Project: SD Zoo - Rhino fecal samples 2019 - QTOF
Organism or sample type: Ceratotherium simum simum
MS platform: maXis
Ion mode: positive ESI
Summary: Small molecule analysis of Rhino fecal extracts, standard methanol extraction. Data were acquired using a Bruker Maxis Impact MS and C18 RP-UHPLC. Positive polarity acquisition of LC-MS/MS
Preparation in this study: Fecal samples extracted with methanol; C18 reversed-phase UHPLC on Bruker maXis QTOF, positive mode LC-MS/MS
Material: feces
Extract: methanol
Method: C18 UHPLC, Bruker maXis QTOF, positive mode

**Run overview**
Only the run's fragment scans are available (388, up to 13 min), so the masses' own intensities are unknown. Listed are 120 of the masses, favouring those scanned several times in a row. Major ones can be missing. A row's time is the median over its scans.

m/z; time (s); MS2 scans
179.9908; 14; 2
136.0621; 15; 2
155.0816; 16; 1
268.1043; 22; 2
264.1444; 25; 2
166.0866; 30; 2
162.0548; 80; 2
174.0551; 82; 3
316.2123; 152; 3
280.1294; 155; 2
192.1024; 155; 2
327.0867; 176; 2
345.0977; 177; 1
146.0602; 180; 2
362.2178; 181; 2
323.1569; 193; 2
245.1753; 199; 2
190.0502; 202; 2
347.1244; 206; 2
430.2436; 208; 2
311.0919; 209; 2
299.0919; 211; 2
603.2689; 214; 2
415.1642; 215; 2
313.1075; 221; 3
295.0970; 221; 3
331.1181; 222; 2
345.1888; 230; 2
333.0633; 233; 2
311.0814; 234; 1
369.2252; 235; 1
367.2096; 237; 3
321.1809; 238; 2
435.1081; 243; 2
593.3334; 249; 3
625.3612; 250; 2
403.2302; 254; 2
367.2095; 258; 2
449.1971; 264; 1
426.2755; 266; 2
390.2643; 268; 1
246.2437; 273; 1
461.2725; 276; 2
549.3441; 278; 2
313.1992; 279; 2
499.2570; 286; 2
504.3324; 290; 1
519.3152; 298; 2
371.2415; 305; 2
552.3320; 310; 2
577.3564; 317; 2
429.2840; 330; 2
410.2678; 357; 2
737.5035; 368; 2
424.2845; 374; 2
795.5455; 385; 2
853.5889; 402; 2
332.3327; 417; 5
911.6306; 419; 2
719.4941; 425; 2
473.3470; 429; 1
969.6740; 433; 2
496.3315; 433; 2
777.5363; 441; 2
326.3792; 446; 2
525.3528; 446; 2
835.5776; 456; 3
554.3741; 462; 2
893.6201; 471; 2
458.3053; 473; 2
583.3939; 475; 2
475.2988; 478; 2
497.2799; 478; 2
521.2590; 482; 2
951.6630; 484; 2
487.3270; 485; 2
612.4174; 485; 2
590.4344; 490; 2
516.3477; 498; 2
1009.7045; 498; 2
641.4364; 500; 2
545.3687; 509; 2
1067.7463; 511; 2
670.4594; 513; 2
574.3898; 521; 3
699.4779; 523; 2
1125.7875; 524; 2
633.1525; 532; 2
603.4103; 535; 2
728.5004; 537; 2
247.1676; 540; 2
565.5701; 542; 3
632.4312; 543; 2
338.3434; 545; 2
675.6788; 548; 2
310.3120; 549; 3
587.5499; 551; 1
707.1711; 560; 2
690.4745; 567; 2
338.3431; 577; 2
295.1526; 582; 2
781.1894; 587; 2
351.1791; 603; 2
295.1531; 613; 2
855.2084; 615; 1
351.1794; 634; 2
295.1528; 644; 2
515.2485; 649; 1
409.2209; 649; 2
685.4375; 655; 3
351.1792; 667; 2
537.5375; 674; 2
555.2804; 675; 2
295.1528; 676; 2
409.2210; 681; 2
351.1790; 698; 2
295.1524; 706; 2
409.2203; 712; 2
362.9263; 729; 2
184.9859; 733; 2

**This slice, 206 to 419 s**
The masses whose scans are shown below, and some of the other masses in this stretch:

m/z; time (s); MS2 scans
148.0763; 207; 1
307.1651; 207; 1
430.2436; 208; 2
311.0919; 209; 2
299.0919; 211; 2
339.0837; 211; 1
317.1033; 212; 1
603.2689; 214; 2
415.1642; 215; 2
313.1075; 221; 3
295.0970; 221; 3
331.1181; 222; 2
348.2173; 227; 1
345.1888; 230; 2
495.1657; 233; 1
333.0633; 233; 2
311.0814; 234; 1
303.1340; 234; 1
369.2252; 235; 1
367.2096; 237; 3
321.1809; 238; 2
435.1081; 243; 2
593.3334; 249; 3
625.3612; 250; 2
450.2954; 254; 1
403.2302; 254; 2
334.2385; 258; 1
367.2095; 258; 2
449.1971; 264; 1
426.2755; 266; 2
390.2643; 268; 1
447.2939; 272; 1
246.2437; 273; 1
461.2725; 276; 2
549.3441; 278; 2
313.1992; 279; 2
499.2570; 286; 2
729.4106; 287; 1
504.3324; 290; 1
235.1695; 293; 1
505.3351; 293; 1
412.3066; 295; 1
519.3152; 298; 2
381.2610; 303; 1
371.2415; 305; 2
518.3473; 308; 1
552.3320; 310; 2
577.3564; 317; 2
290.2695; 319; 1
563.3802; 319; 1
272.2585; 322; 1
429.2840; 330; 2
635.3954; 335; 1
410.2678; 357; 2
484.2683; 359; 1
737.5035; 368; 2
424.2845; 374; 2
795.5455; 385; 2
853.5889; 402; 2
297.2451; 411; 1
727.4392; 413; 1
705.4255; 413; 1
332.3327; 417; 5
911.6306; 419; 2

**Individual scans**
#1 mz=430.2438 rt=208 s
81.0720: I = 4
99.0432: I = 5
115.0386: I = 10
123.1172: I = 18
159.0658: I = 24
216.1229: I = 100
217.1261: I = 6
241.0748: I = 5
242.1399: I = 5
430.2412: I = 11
[M+H]+ of C21H35NO8, probably COC(=O)CCC(=O)OCCN1C(C)(C)CC(OC(=O)CCC(=O)OC)CC1(C)C. Likely class: Carboxylic acids and derivatives.
Ranked candidates for C21H35NO8 [M+H]+: 76% COC(=O)CCC(=O)OCCN1C(C)(C)CC(OC(=O)CCC(=O)OC)CC1(C)C; 24% not listed

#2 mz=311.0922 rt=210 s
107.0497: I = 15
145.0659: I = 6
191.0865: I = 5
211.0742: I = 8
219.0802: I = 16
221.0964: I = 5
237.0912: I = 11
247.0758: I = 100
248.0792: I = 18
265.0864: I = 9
C18H15O5+; most likely C18H14O5 as [M+H]+. No structure assigned.

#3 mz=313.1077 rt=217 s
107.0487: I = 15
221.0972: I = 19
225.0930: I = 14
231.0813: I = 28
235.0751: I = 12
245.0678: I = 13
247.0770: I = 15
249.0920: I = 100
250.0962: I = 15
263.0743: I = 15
C18H17O5+; most likely C18H16O5 as [M+H]+. No structure assigned.

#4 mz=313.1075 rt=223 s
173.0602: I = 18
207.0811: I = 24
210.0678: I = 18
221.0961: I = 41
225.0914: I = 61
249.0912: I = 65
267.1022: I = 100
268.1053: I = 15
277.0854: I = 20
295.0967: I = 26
C18H17O5+; most likely C18H16O5 as [M+H]+. No structure assigned.

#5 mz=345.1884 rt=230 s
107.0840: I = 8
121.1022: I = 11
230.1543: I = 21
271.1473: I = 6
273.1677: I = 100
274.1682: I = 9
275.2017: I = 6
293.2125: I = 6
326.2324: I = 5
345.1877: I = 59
C15H30NaO7+; most likely C15H30O7 as [M+Na]+. No structure assigned. A better scan would help confirm this.
Ranked candidates for C15H30O7 [M+Na]+: 33% CCCCOCCOCCOCCOCCOCCC(=O)O; 67% not listed

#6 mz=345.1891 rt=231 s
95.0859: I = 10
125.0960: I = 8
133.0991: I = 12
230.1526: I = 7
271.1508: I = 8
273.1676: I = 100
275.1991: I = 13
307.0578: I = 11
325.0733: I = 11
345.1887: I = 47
C15H30NaO7+; most likely C15H30O7 as [M+Na]+. No structure assigned. A better scan would help confirm this.
Ranked candidates for C15H30O7 [M+Na]+: 33% CCCCOCCOCCOCCOCCOCCC(=O)O; 67% not listed

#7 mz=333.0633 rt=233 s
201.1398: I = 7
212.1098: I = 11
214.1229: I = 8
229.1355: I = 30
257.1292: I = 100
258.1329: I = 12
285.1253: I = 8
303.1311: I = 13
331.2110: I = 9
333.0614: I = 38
Composition C12H14N4NaO4S+; not identified further. This ion alone may not settle the call. Some main peaks are unassigned, so the spectrum may be mixed.

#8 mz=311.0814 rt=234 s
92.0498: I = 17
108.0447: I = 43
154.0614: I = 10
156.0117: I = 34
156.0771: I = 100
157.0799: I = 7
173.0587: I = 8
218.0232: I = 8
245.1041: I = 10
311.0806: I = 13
[M+H]+ of C12H14N4O4S, probably Sulfadimethoxine, COc1cc(NS(=O)(=O)c2ccc(N)cc2)nc(OC)n1. Likely class: Benzene and substituted derivatives.
Ranked candidates for C12H14N4O4S [M+H]+: 79% Sulfadimethoxine, COc1cc(NS(=O)(=O)c2ccc(N)cc2)nc(OC)n1; 9% sulphamoprine, COc1cc(OC)nc(NS(=O)(=O)c2ccc(N)cc2)n1; 5% Sulfadoxine, COc1ncnc(NS(=O)(=O)c2ccc(N)cc2)c1OC; 7% not listed

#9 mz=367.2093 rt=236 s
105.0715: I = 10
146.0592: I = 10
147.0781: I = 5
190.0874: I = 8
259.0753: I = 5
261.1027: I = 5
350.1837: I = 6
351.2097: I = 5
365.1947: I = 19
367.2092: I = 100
Tentative composition C18H32NaO6+. A better scan would help confirm this.

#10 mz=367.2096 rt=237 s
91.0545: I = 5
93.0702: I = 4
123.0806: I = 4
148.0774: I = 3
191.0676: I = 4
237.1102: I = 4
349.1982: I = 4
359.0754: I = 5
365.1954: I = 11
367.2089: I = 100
Tentative composition C18H32NaO6+.

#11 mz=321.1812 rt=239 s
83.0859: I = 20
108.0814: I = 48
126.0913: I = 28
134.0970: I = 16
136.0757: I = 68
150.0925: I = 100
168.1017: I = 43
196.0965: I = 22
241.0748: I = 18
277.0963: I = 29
Tentative composition C20H26NaO2+. This ion alone may not settle the call. Some main peaks are unassigned, so the spectrum may be mixed.

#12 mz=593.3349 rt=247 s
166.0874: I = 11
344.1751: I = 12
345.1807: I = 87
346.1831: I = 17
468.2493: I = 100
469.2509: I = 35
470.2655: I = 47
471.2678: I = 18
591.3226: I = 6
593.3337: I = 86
Tentatively Urobilinogen, CCC1=C(C)C(Cc2[nH]c(Cc3[nH]c(CC4NC(=O)C(C)=C4CC)c(C)c3CCC(=O)O)c(CCC(=O)O)c2C)NC1=O (C33H44N4O6, [M+H]+). Likely class: Tetrapyrroles and derivatives.
Ranked candidates for C33H44N4O6 [M+H]+: 58% Urobilinogen, CCC1=C(C)C(Cc2[nH]c(Cc3[nH]c(CC4NC(=O)C(C)=C4CC)c(C)c3CCC(=O)O)c(CCC(=O)O)c2C)NC1=O; 4% CCC=C(C)C(Cc1[nH]c(C=C2N=C(CC3NC(=O)C(C)=C3CC)C(C)=C2CCC(=O)O)c(CCC(=O)O)c1C)NC=O; 4% CCC1=C(C)C(Cc2[nH]c(Cc3[nH]c(CC4NC(=O)C(CC)=C4C)c(C)c3CCC(=O)O)c(CCC(=O)O)c2C)NC1=O; 34% not listed

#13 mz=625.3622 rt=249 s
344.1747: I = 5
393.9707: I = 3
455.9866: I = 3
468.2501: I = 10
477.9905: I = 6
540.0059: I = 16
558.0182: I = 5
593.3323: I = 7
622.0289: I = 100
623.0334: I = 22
Composition C34H49N4O7+; not identified further. A better scan would help confirm this. Some main peaks are unassigned, so the spectrum may be mixed.

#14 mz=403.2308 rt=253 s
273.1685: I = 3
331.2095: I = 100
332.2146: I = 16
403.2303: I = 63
C18H36NaO8+; most likely C18H36O8 as [M+Na]+. No structure assigned.

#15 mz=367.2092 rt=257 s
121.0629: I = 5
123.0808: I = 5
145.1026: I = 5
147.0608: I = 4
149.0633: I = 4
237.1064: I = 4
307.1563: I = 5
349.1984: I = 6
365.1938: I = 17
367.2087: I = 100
Tentative composition C18H32NaO6+. A better scan would help confirm this.

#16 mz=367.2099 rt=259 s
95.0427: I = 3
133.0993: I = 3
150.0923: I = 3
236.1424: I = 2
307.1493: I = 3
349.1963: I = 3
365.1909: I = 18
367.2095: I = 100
Tentative composition C18H32NaO6+. A better scan would help confirm this.

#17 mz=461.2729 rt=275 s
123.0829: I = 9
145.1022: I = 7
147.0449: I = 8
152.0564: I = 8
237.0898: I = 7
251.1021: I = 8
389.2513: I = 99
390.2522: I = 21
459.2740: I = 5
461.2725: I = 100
C21H42NaO9+; most likely C21H42O9 as [M+Na]+. No structure assigned. A better scan would help confirm this.
Ranked candidates for C21H42O9 [M+Na]+: 17% CC(O)COC(C)COC(C)COC(C)COC(C)COC(C)COCCC(=O)O; 8% CC(O)COC(C)COC(C)COC(C)COC(C)COC(C)COC(C)C(=O)O (in silico); 75% not listed

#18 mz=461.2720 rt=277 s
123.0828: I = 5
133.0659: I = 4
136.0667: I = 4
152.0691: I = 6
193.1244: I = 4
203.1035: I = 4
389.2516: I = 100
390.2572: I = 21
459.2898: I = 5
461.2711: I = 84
C21H42NaO9+; most likely C21H42O9 as [M+Na]+. No structure assigned.
Ranked candidates for C21H42O9 [M+Na]+: 24% CC(O)COC(C)COC(C)COC(C)COC(C)COC(C)COCCC(=O)O; 11% CC(O)COC(C)COC(C)COC(C)COC(C)COC(C)COC(C)C(=O)O (in silico); 65% not listed

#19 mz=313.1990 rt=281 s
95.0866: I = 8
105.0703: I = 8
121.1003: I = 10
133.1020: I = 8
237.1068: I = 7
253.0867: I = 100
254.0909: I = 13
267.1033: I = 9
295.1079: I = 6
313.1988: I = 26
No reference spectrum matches. No formula scored well. Fragments with one fitting formula: 133.1020 C10H13+, 95.0866 C7H11+.

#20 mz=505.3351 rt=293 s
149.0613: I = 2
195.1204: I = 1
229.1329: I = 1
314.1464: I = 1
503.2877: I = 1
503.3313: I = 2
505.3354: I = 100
Tentative composition C27H47NNaO6+. What was isolated is the M+1 isotope of that ion.

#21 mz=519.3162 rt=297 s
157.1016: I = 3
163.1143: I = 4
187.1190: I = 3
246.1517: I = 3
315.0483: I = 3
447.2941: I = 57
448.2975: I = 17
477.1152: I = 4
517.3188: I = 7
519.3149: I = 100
C24H48NaO10+; most likely C24H48O10 as [M+Na]+. No structure assigned. A better scan would help confirm this.
Ranked candidates for C24H48O10 [M+Na]+: 16% CC(O)COC(C)COC(C)COC(C)COC(C)COC(C)COC(C)COCCC(=O)O; 3% CC(O)COC(C)COC(C)COC(C)COC(C)COC(C)COC(C)COC(C)C(=O)O (in silico); 81% not listed

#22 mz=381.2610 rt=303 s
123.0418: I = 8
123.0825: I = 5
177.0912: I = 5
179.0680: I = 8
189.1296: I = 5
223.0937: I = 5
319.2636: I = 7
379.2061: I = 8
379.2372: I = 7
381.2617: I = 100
Tentatively C=C1C(O)CC(=CC=C2CCCC3(C)C2CCC3C(C)CC(F)F)CC1O (C23H34F2O2, [M+H]+). A better scan would help confirm this.
Ranked candidates for C23H34F2O2 [M+H]+: 60% C=C1C(O)CC(=CC=C2CCCC3(C)C2CCC3C(C)CC(F)F)CC1O; 40% not listed

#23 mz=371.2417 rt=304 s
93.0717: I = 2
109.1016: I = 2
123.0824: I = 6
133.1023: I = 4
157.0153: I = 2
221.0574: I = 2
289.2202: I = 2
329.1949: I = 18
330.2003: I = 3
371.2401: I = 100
Tentative composition C18H36NaO6+. A better scan would help confirm this.

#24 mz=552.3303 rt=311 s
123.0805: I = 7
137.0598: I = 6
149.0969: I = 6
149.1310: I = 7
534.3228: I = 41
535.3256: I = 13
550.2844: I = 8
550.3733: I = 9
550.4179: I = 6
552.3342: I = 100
Tentative composition C33H46NO6+. A better scan would help confirm this.

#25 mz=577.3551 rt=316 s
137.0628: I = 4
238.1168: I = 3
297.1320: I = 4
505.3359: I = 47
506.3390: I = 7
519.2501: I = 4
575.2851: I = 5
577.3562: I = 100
C27H54NaO11+; most likely C27H54O11 as [M+Na]+. No structure assigned. A better scan would help confirm this.
Ranked candidates for C27H54O11 [M+Na]+: 41% CCCCCCCCOCCOCCOCCOCCOCCOCCOCCOCCOCCC(=O)O; 59% not listed

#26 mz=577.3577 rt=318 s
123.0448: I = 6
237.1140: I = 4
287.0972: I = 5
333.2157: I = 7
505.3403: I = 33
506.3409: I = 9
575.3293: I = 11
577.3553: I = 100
C27H54NaO11+; most likely C27H54O11 as [M+Na]+. No structure assigned. A better scan would help confirm this.
Ranked candidates for C27H54O11 [M+Na]+: 46% CCCCCCCCOCCOCCOCCOCCOCCOCCOCCOCCOCCC(=O)O; 54% not listed

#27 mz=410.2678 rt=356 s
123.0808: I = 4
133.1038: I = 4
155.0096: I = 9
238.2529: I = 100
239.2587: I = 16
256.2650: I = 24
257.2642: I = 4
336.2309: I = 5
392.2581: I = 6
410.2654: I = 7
C19H41NO6P+; most likely C19H40NO6P as [M+H]+. No structure assigned.

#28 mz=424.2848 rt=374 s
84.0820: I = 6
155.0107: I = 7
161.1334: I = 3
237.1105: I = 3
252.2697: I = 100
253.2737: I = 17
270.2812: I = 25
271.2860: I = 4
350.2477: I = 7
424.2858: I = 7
C20H43NO6P+; most likely C20H42NO6P as [M+H]+. No structure assigned. Likely class: Glycerophospholipids.

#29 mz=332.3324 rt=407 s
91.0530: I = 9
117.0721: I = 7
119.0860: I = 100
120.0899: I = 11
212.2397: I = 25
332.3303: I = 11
Likely dodecyl-[(4-ethylphenyl)methyl]-dimethylazanium, CCCCCCCCCCCC[N+](C)(C)Cc1ccc(CC)cc1 or a close isomer (C23H42N, [M]+). Likely class: Benzene and substituted derivatives.

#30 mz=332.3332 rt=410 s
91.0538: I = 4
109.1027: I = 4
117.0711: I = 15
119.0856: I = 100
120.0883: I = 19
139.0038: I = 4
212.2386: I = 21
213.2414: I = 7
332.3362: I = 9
Likely dodecyl-[(4-ethylphenyl)methyl]-dimethylazanium, CCCCCCCCCCCC[N+](C)(C)Cc1ccc(CC)cc1 or a close isomer (C23H42N, [M]+).

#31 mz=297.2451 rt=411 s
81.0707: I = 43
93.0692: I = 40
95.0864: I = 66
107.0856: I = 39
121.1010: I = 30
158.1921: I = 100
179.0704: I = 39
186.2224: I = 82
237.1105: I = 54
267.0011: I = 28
Composition C18H33O3+; not identified further. A better scan would help confirm this.

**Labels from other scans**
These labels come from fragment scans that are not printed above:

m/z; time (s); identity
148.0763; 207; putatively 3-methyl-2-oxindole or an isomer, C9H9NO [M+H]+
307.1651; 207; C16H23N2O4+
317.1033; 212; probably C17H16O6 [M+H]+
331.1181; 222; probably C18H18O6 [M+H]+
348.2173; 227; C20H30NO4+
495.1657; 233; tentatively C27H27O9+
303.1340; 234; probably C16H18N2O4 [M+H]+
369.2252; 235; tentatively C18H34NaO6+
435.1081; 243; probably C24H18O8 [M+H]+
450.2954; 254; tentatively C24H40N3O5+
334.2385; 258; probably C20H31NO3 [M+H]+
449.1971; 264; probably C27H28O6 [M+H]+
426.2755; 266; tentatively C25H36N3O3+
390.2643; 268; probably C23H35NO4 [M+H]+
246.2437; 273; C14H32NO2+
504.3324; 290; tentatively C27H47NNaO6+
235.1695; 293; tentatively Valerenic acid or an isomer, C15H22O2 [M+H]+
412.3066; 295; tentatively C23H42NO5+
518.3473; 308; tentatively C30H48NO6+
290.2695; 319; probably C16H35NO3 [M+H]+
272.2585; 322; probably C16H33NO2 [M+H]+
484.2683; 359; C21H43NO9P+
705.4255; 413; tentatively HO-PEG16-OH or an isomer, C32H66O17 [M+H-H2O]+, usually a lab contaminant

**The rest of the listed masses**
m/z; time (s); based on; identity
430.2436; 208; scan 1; likely COC(=O)CCC(=O)OCCN1C(C)(C)CC(OC(=O)CCC(=O)OC)CC1(C)C, C21H35NO8 [M+H]+, usually a lab contaminant
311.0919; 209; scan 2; probably C18H14O5 [M+H]+
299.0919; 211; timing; probably [M+H-H2O]+ of the molecule that gives 317.1033 (C17H16O6)
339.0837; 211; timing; probably [M+Na]+ of the molecule that gives 317.1033 (C17H16O6)
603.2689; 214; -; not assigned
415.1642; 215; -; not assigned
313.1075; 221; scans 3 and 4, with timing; probably [M+H-H2O]+ of the molecule that gives 331.1181 (C18H18O6)
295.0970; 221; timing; probably [M+H-2H2O]+ of the molecule that gives 331.1181 (C18H18O6)
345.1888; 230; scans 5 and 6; probably C15H30O7 [M+Na]+
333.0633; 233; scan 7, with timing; probably [M+Na]+ of the molecule that gives 311.0814 (likely Sulfadimethoxine), often an added standard
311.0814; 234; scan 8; likely Sulfadimethoxine, C12H14N4O4S [M+H]+, often an added standard
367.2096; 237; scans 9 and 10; tentatively C18H32NaO6+
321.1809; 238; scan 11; tentatively C20H26NaO2+ (the spectrum may be mixed)
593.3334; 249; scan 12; tentatively Urobilinogen, C33H44N4O6 [M+H]+
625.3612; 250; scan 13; probably C34H49N4O7+ (the spectrum may be mixed)
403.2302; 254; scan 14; probably C18H36O8 [M+Na]+
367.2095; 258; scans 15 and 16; tentatively C18H32NaO6+
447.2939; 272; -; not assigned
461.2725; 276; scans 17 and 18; probably C21H42O9 [M+Na]+
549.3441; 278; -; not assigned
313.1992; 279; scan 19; not assigned
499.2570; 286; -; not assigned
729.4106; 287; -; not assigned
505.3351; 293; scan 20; perhaps an isotope peak of C27H47NNaO6+
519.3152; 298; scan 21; probably C24H48O10 [M+Na]+
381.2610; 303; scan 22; tentatively C=C1C(O)CC(=CC=C2CCCC3(C)C2CCC3C(C)CC(F)F)CC1O, C23H34F2O2 [M+H]+
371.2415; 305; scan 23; tentatively C18H36NaO6+
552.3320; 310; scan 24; tentatively C33H46NO6+
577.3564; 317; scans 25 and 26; probably C27H54O11 [M+Na]+
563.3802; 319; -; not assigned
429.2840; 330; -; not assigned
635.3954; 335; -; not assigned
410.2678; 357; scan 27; probably C19H40NO6P [M+H]+
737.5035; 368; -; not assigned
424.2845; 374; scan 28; probably C20H42NO6P [M+H]+
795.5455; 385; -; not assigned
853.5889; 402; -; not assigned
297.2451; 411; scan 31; probably C18H33O3+
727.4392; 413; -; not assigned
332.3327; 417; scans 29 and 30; likely dodecyl-[(4-ethylphenyl)methyl]-dimethylazanium or an isomer, C23H42N [M]+, usually a lab contaminant
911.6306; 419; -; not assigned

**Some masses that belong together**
- At 212 s, 3 masses probably come from one molecule, C17H16O6: 317.1033 [M+H]+, 339.0837 [M+Na]+ and 299.0919 [M+H-H2O]+.
- At 222 s, 3 masses probably come from one molecule, C18H18O6: 331.1181 [M+H]+, 313.1075 [M+H-H2O]+ and 295.0970 [M+H-2H2O]+.
- At 234 s, 2 masses probably come from one molecule, likely Sulfadimethoxine (C12H14N4O4S), often an added standard: 311.0814 [M+H]+ and 333.0633 [M+Na]+.